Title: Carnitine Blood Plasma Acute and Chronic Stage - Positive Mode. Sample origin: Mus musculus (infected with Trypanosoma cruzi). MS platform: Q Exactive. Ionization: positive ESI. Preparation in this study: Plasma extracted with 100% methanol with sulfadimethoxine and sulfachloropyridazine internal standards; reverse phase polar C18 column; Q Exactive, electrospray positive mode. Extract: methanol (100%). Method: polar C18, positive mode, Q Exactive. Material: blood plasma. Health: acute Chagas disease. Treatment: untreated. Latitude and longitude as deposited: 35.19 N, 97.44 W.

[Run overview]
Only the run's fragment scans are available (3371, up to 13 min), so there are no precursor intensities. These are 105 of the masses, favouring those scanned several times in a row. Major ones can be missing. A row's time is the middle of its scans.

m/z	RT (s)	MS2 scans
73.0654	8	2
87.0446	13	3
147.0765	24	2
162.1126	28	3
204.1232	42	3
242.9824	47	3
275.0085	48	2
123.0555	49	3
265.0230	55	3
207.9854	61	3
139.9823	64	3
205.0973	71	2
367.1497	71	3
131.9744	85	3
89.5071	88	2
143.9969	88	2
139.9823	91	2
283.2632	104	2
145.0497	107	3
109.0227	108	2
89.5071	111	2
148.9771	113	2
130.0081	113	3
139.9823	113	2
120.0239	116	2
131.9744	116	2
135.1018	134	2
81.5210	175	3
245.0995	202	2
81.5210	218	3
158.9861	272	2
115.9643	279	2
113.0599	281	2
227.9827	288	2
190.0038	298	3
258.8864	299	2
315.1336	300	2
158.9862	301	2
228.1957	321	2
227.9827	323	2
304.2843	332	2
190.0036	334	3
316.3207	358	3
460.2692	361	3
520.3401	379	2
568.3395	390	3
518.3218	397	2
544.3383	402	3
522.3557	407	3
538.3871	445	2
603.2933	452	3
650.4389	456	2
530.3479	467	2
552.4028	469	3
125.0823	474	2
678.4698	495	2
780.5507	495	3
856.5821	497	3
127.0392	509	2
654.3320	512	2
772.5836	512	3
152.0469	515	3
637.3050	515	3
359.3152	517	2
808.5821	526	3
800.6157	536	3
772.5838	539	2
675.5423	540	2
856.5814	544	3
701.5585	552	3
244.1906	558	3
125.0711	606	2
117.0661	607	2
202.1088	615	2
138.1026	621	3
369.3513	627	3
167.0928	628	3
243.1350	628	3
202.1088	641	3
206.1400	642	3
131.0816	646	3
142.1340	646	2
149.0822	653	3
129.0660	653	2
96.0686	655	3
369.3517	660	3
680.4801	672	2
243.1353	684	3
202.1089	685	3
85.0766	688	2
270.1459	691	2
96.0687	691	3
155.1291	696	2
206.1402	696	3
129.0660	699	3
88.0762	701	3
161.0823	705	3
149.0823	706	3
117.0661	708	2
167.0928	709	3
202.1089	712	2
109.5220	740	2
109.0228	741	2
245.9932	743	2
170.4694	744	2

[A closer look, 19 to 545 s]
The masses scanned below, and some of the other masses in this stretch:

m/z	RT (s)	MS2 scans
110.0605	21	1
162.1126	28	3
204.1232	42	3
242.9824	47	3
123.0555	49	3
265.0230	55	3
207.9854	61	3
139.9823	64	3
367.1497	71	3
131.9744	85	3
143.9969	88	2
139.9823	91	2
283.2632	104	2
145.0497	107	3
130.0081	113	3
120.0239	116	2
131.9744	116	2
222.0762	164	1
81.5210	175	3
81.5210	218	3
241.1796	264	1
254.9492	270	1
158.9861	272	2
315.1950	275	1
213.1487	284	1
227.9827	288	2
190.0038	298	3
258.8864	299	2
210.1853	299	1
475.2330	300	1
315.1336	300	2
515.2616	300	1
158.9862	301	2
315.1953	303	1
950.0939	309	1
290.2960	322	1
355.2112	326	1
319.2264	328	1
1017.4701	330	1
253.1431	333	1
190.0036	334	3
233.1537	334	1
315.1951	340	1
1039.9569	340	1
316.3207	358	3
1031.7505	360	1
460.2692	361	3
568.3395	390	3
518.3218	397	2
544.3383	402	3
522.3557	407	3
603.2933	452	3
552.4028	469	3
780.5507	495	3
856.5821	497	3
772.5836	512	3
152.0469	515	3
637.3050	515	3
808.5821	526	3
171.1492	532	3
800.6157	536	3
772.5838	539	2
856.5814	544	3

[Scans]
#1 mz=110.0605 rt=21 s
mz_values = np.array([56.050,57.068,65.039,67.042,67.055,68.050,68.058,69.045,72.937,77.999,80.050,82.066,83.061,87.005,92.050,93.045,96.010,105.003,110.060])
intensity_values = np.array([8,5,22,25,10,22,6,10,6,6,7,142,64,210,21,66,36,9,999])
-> Ion C6H8NO+, likely [M+H]+ of C6H7NO; structure open.

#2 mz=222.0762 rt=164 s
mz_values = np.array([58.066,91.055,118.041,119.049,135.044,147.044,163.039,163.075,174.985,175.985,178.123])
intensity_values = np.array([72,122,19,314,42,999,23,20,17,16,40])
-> Composition C11H12NO4+; not identified further. Confidence 1.00.
Annotated peaks: 58.066 = C3H8N+ (loss of C8H4O4); 91.055 = C7H7+ (loss of C4H5NO4); 119.049 = C8H7O+ (loss of C3H5NO3); 135.044 = C8H7O2+ (loss of C3H5NO2); 147.044 = C9H7O2+ (loss of C2H5NO2)

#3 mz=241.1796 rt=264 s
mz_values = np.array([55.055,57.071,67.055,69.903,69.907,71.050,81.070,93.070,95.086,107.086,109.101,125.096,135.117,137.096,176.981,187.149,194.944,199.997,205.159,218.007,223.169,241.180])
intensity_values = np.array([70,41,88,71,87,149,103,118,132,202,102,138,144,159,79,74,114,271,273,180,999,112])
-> Ion C14H25O3+, likely [M+H]+ of C14H24O3; structure open. Confidence 0.81.
Annotated peaks: 55.055 = C4H7+ (loss of C10H18O3); 57.071 = C4H9+ (loss of C10H16O3); 67.055 = C5H7+ (loss of C9H18O3); 71.050 = C4H7O+ (loss of C10H18O2); 81.070 = C6H9+ (loss of C8H16O3); 93.070 = C7H9+ (loss of C7H16O3); 95.086 = C7H11+ (loss of C7H14O3); 107.086 = C8H11+ (loss of C6H14O3); 109.101 = C8H13+ (loss of C6H12O3); 125.096 = C8H13O+ (loss of C6H12O2); 135.117 = C10H15+ (loss of C4H10O3); 137.096 = C9H13O+ (loss of C5H12O2); 187.149 = C14H19+ (loss of 3 H2O); 205.159 = C14H21O+ (loss of 2 H2O); 223.169 = C14H23O2+ (loss of H2O); 241.180 = C14H25O3+ precursor

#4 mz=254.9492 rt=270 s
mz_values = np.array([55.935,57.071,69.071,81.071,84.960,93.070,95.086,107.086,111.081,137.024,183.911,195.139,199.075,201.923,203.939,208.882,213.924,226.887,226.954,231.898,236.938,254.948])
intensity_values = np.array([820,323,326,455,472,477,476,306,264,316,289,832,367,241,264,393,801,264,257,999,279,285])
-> Probably not a sample metabolite as such: iron adduct ion, FeC4H9NO6S+. This scan alone may not settle the call. Confidence 0.75.

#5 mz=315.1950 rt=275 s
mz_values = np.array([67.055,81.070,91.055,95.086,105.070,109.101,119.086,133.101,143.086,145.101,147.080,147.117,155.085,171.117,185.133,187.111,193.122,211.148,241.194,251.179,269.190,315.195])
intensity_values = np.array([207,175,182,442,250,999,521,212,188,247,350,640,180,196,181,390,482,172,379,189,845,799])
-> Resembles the [M+H-H2O]+ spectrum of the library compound (C=C1CCC2C(C)(C(=O)O)CCCC2(C)C1CCC(=CCO)CO, m/z 319.2268); the precursor differs by -H4. Ion formula C20H27O3+. The link is tentative.
Annotated peaks: 81.070 = C6H9+; 91.055 = C7H7+; 95.086 = C7H11+; 105.070 = C8H9+; 109.101 = C8H13+; 119.086 = C9H11+ (loss of C11H16O3); 133.101 = C10H13+ (loss of C10H14O3); 143.086 = C11H11+ (loss of C9H16O3); 145.101 = C11H13+ (loss of C9H14O3); 147.080 = C10H11O+ (loss of C10H16O2); 147.117 = C11H15+ (loss of C9H12O3); 155.085 = C12H11+ (loss of C8H16O3); 171.117 = C13H15+ (loss of C7H12O3); 185.133 = C14H17+ (loss of C6H10O3); 187.111 = C13H15O+ (loss of C7H12O2); 193.122 = C12H17O2+ (loss of C8H10O); 211.148 = C16H19+ (loss of C4H8O3); 269.190 = C19H25O+ (loss of CH2O2); 315.195 = C20H27O3+ precursor

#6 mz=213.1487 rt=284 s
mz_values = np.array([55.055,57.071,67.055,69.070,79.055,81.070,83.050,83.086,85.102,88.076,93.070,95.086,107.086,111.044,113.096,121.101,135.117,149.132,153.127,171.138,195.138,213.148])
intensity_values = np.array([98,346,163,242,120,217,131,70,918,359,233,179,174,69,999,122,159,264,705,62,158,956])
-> Composition C12H21O3+; not identified further. Confidence 0.99.
Annotated peaks: 55.055 = C4H7+ (loss of C8H14O3); 57.071 = C4H9+ (loss of C8H12O3); 67.055 = C5H7+ (loss of C7H14O3); 69.070 = C5H9+ (loss of C7H12O3); 79.055 = C6H7+ (loss of C6H14O3); 81.070 = C6H9+ (loss of C6H12O3); 83.050 = C5H7O+ (loss of C7H14O2); 83.086 = C6H11+ (loss of C6H10O3); 85.102 = C6H13+ (loss of C6H8O3); 93.070 = C7H9+ (loss of C5H12O3); 95.086 = C7H11+ (loss of C5H10O3); 107.086 = C8H11+ (loss of C4H10O3); 111.044 = C6H7O2+ (loss of C6H14O); 113.096 = C7H13O+ (loss of C5H8O2); 121.101 = C9H13+ (loss of C3H8O3); 135.117 = C10H15+ (loss of C2H6O3); 149.132 = C11H17+ (loss of CH2O2 + H2O); 153.127 = C10H17O+ (loss of C2H4O2); 171.138 = C10H19O2+ (loss of C2H2O); 195.138 = C12H19O2+ (loss of H2O); 213.148 = C12H21O3+ precursor

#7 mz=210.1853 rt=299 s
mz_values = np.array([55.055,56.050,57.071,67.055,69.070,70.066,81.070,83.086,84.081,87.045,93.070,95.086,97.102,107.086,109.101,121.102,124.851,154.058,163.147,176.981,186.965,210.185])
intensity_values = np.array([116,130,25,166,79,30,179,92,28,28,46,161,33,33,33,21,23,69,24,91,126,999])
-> Composition C13H24NO+; not identified further. Confidence 0.99.
Ranked candidates for C13H25NO2 [M+H-H2O]+: 13-aminotridec-8-enoic acid, NCCCCC=CCCCCCCC(=O)O, p=0.34; something else, p=0.66
Annotated peaks: 55.055 = C4H7+ (loss of C9H17NO); 56.050 = C3H6N+ (loss of C10H18O); 57.071 = C4H9+ (loss of C9H15NO); 67.055 = C5H7+ (loss of C8H17NO); 69.070 = C5H9+ (loss of C8H15NO); 70.066 = C4H8N+ (loss of C9H16O); 81.070 = C6H9+ (loss of C7H15NO); 83.086 = C6H11+ (loss of C7H13NO); 84.081 = C5H10N+ (loss of C8H14O); 93.070 = C7H9+ (loss of C6H15NO); 95.086 = C7H11+ (loss of C6H13NO); 97.102 = C7H13+ (loss of C6H11NO); 107.086 = C8H11+ (loss of C5H13NO); 109.101 = C8H13+ (loss of C5H11NO); 121.102 = C9H13+ (loss of C4H11NO); 210.185 = C13H24NO+ precursor

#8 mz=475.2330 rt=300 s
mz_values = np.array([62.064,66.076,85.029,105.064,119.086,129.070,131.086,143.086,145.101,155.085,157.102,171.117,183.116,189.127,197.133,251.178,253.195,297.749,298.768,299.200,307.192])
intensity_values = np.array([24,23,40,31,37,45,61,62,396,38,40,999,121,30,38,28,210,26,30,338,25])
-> Ion C26H35O8+, likely [M+H]+ of C26H34O8; structure open. Confidence 0.89.
Annotated peaks: 129.070 = C10H9+; 131.086 = C10H11+; 143.086 = C11H11+; 145.101 = C11H13+; 171.117 = C13H15+; 253.195 = C19H25+; 299.200 = C20H27O2+ (loss of C6H8O6)

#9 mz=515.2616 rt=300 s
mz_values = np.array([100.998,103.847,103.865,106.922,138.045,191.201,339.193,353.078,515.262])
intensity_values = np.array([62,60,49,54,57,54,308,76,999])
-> Ion C27H40NaO8+, likely [M+Na]+ of C27H40O8; structure open. Confidence 0.92. Class: Benzene and substituted derivatives. This ion alone may not settle the call.
Annotated peaks: 339.193 = C20H28NaO3+ (loss of C7H12O5); 515.262 = C27H40NaO8+ precursor

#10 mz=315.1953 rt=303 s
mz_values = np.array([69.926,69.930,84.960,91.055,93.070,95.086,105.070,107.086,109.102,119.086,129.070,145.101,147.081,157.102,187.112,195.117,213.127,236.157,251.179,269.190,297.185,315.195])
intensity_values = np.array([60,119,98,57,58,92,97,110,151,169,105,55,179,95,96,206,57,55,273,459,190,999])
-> Level 3: related to the [M+H-H2O]+ ion of 7-hydroxy-1,4a-dimethyl-9-oxo-7-propan-2-yl-2,3,4,4b,5,6,10,10a-octahydrophenanthrene-1-carboxylic acid, CC(C)C1(O)C=C2C(=O)CC3C(C)(C(=O)O)CCCC3(C)C2CC1, with -H2 (-2.0157 Da). That gives C20H27O3+. The formula is firmer than the structure.
Annotated peaks: 91.055 = C7H7+; 93.070 = C7H9+; 95.086 = C7H11+; 105.070 = C8H9+; 107.086 = C8H11+; 109.102 = C8H13+; 119.086 = C9H11+ (loss of C11H16O3); 129.070 = C10H9+ (loss of C10H18O3); 145.101 = C11H13+ (loss of C9H14O3); 147.081 = C10H11O+ (loss of C10H16O2); 157.102 = C12H13+ (loss of C8H14O3); 187.112 = C13H15O+ (loss of C7H12O2); 195.117 = C15H15+ (loss of C5H12O3); 213.127 = C15H17O+ (loss of C5H10O2); 251.179 = C19H23+ (loss of CH2O2 + H2O); 269.190 = C19H25O+ (loss of CH2O2); 297.185 = C20H25O2+ (loss of H2O); 315.195 = C20H27O3+ precursor

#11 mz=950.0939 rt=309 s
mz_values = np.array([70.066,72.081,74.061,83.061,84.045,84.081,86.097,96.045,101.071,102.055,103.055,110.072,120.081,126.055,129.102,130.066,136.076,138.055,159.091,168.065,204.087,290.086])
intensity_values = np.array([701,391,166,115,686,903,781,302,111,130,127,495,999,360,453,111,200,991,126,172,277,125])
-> Small ions: 136.076 C8H10NO+, 130.066 C9H8N+, 120.081 C8H10N+, 110.072 C5H8N3+, 103.055 C8H7+, 102.055 C4H8NO2+, 101.071 C4H9N2O+, 96.045 C5H6NO+, 86.097 C5H12N+, 84.081 C5H10N+, 84.045 C4H6NO+, 83.061 C4H7N2+, 74.061 C3H8NO+, 72.081 C4H10N+, 70.066 C4H8N+. Commonly read as 136.076 (tyrosine immonium), 120.081 (phenylalanine immonium), 110.072 (histidine immonium), though other structures fit.

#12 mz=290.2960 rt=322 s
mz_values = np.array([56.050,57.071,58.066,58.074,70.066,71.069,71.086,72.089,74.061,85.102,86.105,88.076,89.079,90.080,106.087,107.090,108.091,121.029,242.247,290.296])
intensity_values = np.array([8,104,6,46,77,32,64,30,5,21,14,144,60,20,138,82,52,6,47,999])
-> Small ions: 88.076 C4H10NO+, 85.102 C6H13+, 71.086 C5H11+, 70.066 C4H8N+, 57.071 C4H9+, 56.050 C3H6N+. Commonly read as 70.066 (proline immonium), though other structures fit.

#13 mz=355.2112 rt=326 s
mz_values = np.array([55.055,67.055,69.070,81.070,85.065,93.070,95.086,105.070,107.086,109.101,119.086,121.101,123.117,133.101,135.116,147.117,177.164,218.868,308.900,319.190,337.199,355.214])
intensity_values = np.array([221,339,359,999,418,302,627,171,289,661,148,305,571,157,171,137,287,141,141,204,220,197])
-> Composition C19H31O6+; not identified further. Confidence 0.97.
Annotated peaks: 55.055 = C4H7+; 67.055 = C5H7+; 69.070 = C5H9+; 81.070 = C6H9+; 85.065 = C5H9O+; 93.070 = C7H9+; 95.086 = C7H11+; 105.070 = C8H9+; 107.086 = C8H11+; 109.101 = C8H13+; 119.086 = C9H11+; 121.101 = C9H13+; 123.117 = C9H15+; 133.101 = C10H13+; 135.116 = C10H15+; 147.117 = C11H15+; 177.164 = C13H21+ (loss of C6H10O6); 355.214 = C19H31O6+ precursor

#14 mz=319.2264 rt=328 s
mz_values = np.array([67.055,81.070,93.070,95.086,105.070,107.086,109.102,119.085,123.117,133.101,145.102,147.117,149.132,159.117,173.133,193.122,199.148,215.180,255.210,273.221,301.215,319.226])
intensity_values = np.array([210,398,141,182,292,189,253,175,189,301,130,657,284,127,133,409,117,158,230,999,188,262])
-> Composition C20H31O3+; not identified further. Confidence 1.00. Class: Prenol lipids.
Annotated peaks: 67.055 = C5H7+; 81.070 = C6H9+; 93.070 = C7H9+; 95.086 = C7H11+; 105.070 = C8H9+; 107.086 = C8H11+; 109.102 = C8H13+; 119.085 = C9H11+; 123.117 = C9H15+ (loss of C11H16O3); 133.101 = C10H13+ (loss of C10H18O3); 145.102 = C11H13+ (loss of C9H18O3); 147.117 = C11H15+ (loss of C9H16O3); 149.132 = C11H17+ (loss of C9H14O3); 159.117 = C12H15+ (loss of C8H16O3); 173.133 = C13H17+ (loss of C7H14O3); 193.122 = C12H17O2+ (loss of C8H14O); 199.148 = C15H19+ (loss of C5H12O3); 215.180 = C16H23+ (loss of C4H8O3); 273.221 = C19H29O+ (loss of CH2O2); 319.226 = C20H31O3+ precursor

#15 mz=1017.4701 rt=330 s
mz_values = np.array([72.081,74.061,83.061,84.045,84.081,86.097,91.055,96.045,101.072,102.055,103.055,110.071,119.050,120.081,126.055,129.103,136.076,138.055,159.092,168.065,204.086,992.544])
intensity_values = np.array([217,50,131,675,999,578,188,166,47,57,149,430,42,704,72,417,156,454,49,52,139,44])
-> Small ions: 138.055 C7H8NO2+, 129.103 C6H13N2O+, 120.081 C8H10N+, 110.071 C5H8N3+, 103.055 C8H7+, 102.055 C4H8NO2+, 96.045 C5H6NO+, 91.055 C7H7+, 86.097 C5H12N+, 84.081 C5H10N+, 84.045 C4H6NO+, 83.061 C4H7N2+, 74.061 C3H8NO+, 72.081 C4H10N+. Commonly read as 120.081 (phenylalanine immonium), 110.071 (histidine immonium), 91.055 (benzyl or tropylium), though other structures fit.

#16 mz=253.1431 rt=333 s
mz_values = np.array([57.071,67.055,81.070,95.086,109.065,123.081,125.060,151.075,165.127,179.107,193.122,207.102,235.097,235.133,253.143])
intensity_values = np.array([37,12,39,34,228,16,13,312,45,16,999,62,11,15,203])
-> Ion C14H21O4+, likely [M+H]+ of C14H20O4; structure open. Confidence 0.97.
Annotated peaks: 109.065 = C7H9O+ (loss of C7H12O3); 151.075 = C9H11O2+ (loss of C5H10O2); 165.127 = C11H17O+ (loss of C3H4O3); 193.122 = C12H17O2+ (loss of C2H4O2); 207.102 = C12H15O3+ (loss of C2H6O); 253.143 = C14H21O4+ precursor

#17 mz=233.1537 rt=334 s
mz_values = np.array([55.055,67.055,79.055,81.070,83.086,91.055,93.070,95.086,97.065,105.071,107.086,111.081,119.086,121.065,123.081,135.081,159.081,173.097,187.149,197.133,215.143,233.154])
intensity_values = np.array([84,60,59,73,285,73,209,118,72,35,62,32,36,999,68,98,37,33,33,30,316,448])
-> Composition C15H21O2+; not identified further. Confidence 1.00.
Annotated peaks: 55.055 = C4H7+ (loss of C11H14O2); 67.055 = C5H7+ (loss of C10H14O2); 79.055 = C6H7+ (loss of C9H14O2); 81.070 = C6H9+ (loss of C9H12O2); 83.086 = C6H11+ (loss of C9H10O2); 91.055 = C7H7+ (loss of C8H14O2); 93.070 = C7H9+ (loss of C8H12O2); 95.086 = C7H11+ (loss of C8H10O2); 97.065 = C6H9O+ (loss of C9H12O); 107.086 = C8H11+ (loss of C7H10O2); 121.065 = C8H9O+ (loss of C7H12O); 123.081 = C8H11O+ (loss of C7H10O); 135.081 = C9H11O+ (loss of C6H10O); 215.143 = C15H19O+ (loss of H2O); 233.154 = C15H21O2+ precursor

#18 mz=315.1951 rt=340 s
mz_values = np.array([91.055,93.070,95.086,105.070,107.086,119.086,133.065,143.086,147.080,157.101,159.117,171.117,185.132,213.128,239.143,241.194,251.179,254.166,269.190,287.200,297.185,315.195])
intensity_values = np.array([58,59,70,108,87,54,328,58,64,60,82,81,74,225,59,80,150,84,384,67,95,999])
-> Level 3: related to the [M+H-H2O]+ ion of 7-hydroxy-1,4a-dimethyl-9-oxo-7-propan-2-yl-2,3,4,4b,5,6,10,10a-octahydrophenanthrene-1-carboxylic acid, CC(C)C1(O)C=C2C(=O)CC3C(C)(C(=O)O)CCCC3(C)C2CC1, with -H2 (-2.0157 Da). That gives C20H27O3+. The link is tentative.
Annotated peaks: 91.055 = C7H7+; 93.070 = C7H9+; 95.086 = C7H11+; 105.070 = C8H9+; 107.086 = C8H11+; 119.086 = C9H11+ (loss of C11H16O3); 133.065 = C9H9O+ (loss of C11H18O2); 143.086 = C11H11+ (loss of C9H16O3); 147.080 = C10H11O+ (loss of C10H16O2); 157.101 = C12H13+ (loss of C8H14O3); 159.117 = C12H15+ (loss of C8H12O3); 171.117 = C13H15+ (loss of C7H12O3); 185.132 = C14H17+ (loss of C6H10O3); 213.128 = C15H17O+ (loss of C5H10O2); 251.179 = C19H23+ (loss of CH2O2 + H2O); 269.190 = C19H25O+ (loss of CH2O2); 297.185 = C20H25O2+ (loss of H2O); 315.195 = C20H27O3+ precursor

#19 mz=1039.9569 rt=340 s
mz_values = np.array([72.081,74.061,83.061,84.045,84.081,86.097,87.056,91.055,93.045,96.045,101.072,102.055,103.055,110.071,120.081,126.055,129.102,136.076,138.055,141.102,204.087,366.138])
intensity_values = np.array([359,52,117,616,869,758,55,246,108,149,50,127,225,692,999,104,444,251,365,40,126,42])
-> Small ions: 120.081 C8H10N+, 110.071 C5H8N3+, 103.055 C8H7+, 102.055 C4H8NO2+, 101.072 C4H9N2O+, 96.045 C5H6NO+, 93.045 C5H5N2+, 91.055 C7H7+, 87.056 C3H7N2O+, 86.097 C5H12N+, 84.081 C5H10N+, 84.045 C4H6NO+, 83.061 C4H7N2+, 74.061 C3H8NO+, 72.081 C4H10N+. Commonly read as 120.081 (phenylalanine immonium), 110.071 (histidine immonium), 91.055 (benzyl or tropylium), though other structures fit.

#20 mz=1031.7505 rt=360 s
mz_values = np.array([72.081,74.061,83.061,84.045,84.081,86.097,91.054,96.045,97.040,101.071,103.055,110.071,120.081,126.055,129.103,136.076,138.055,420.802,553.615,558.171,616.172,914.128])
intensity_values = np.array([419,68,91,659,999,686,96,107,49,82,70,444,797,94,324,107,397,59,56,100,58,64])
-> Small ions: 136.076 C8H10NO+, 129.103 C6H13N2O+, 126.055 C6H8NO2+, 120.081 C8H10N+, 110.071 C5H8N3+, 103.055 C8H7+, 101.071 C4H9N2O+, 96.045 C5H6NO+, 91.054 C7H7+, 86.097 C5H12N+, 84.081 C5H10N+, 84.045 C4H6NO+, 83.061 C4H7N2+, 74.061 C3H8NO+, 72.081 C4H10N+. Commonly read as 120.081 (phenylalanine immonium), 110.071 (histidine immonium), 86.097 (leucine or isoleucine immonium), though other structures fit.

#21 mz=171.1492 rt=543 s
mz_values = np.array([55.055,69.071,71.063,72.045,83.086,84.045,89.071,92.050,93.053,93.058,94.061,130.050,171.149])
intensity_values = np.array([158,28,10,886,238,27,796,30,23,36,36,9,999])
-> Composition C9H19N2O+; not identified further. May be an in-source fragment. Confidence 1.00.
Annotated peaks: 55.055 = C4H7+ (loss of C5H12N2O); 72.045 = C3H6NO+ (loss of C6H13N); 83.086 = C6H11+ (loss of C3H8N2O); 89.071 = C3H9N2O+ (loss of C6H10); 171.149 = C9H19N2O+ precursor

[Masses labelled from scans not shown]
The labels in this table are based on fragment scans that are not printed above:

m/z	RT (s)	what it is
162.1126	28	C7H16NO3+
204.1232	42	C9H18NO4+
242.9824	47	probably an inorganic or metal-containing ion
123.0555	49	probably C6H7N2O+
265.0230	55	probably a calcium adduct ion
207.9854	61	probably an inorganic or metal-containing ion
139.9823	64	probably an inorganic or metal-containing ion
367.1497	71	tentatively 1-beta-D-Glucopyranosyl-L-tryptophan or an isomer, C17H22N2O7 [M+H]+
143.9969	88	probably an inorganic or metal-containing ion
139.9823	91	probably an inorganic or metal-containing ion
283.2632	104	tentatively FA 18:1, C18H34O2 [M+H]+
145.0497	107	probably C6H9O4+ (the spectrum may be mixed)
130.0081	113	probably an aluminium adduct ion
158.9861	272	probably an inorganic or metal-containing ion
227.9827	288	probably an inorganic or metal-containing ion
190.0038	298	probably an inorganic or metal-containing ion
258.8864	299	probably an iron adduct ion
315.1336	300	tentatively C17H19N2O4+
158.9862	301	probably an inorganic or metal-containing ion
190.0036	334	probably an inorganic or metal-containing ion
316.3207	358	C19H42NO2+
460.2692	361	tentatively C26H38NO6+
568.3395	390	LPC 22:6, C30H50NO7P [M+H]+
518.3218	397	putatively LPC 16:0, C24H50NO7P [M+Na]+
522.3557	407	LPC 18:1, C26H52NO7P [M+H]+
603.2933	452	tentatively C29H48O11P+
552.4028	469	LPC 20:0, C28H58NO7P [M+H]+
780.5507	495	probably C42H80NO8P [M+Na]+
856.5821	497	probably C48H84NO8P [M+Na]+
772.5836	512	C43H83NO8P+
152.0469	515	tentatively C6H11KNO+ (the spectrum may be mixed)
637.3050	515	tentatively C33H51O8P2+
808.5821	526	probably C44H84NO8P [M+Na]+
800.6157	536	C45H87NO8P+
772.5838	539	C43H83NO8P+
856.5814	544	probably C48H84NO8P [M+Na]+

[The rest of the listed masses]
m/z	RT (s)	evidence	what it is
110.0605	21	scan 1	probably C6H7NO [M+H]+
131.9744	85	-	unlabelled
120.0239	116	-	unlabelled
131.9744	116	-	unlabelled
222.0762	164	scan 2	C11H12NO4+
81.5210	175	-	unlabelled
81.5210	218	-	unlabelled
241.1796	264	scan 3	probably C14H24O3 [M+H]+
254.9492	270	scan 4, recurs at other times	probably an iron adduct ion (perhaps background, or a peak's tail)
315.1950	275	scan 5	C20H27O3+
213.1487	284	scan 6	C12H21O3+
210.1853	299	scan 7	C13H24NO+
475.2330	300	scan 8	probably C26H34O8 [M+H]+
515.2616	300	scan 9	probably C27H40O8 [M+Na]+
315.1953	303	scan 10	C20H27O3+
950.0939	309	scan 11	unlabelled
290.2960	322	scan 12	unlabelled
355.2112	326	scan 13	C19H31O6+
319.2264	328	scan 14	C20H31O3+
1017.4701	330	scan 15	unlabelled
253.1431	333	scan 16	probably C14H20O4 [M+H]+
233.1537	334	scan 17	C15H21O2+
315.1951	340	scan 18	C20H27O3+
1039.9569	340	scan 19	unlabelled
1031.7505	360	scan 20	unlabelled
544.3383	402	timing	probably [M+Na]+ of the molecule that gives 522.3557 (LPC 18:1)
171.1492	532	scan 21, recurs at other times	C9H19N2O+ (perhaps background, or a peak's tail)

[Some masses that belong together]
- At 407 s, 2 masses probably come from one molecule, LPC 18:1 (C26H52NO7P): 522.3557 [M+H]+ and 544.3383 [M+Na]+.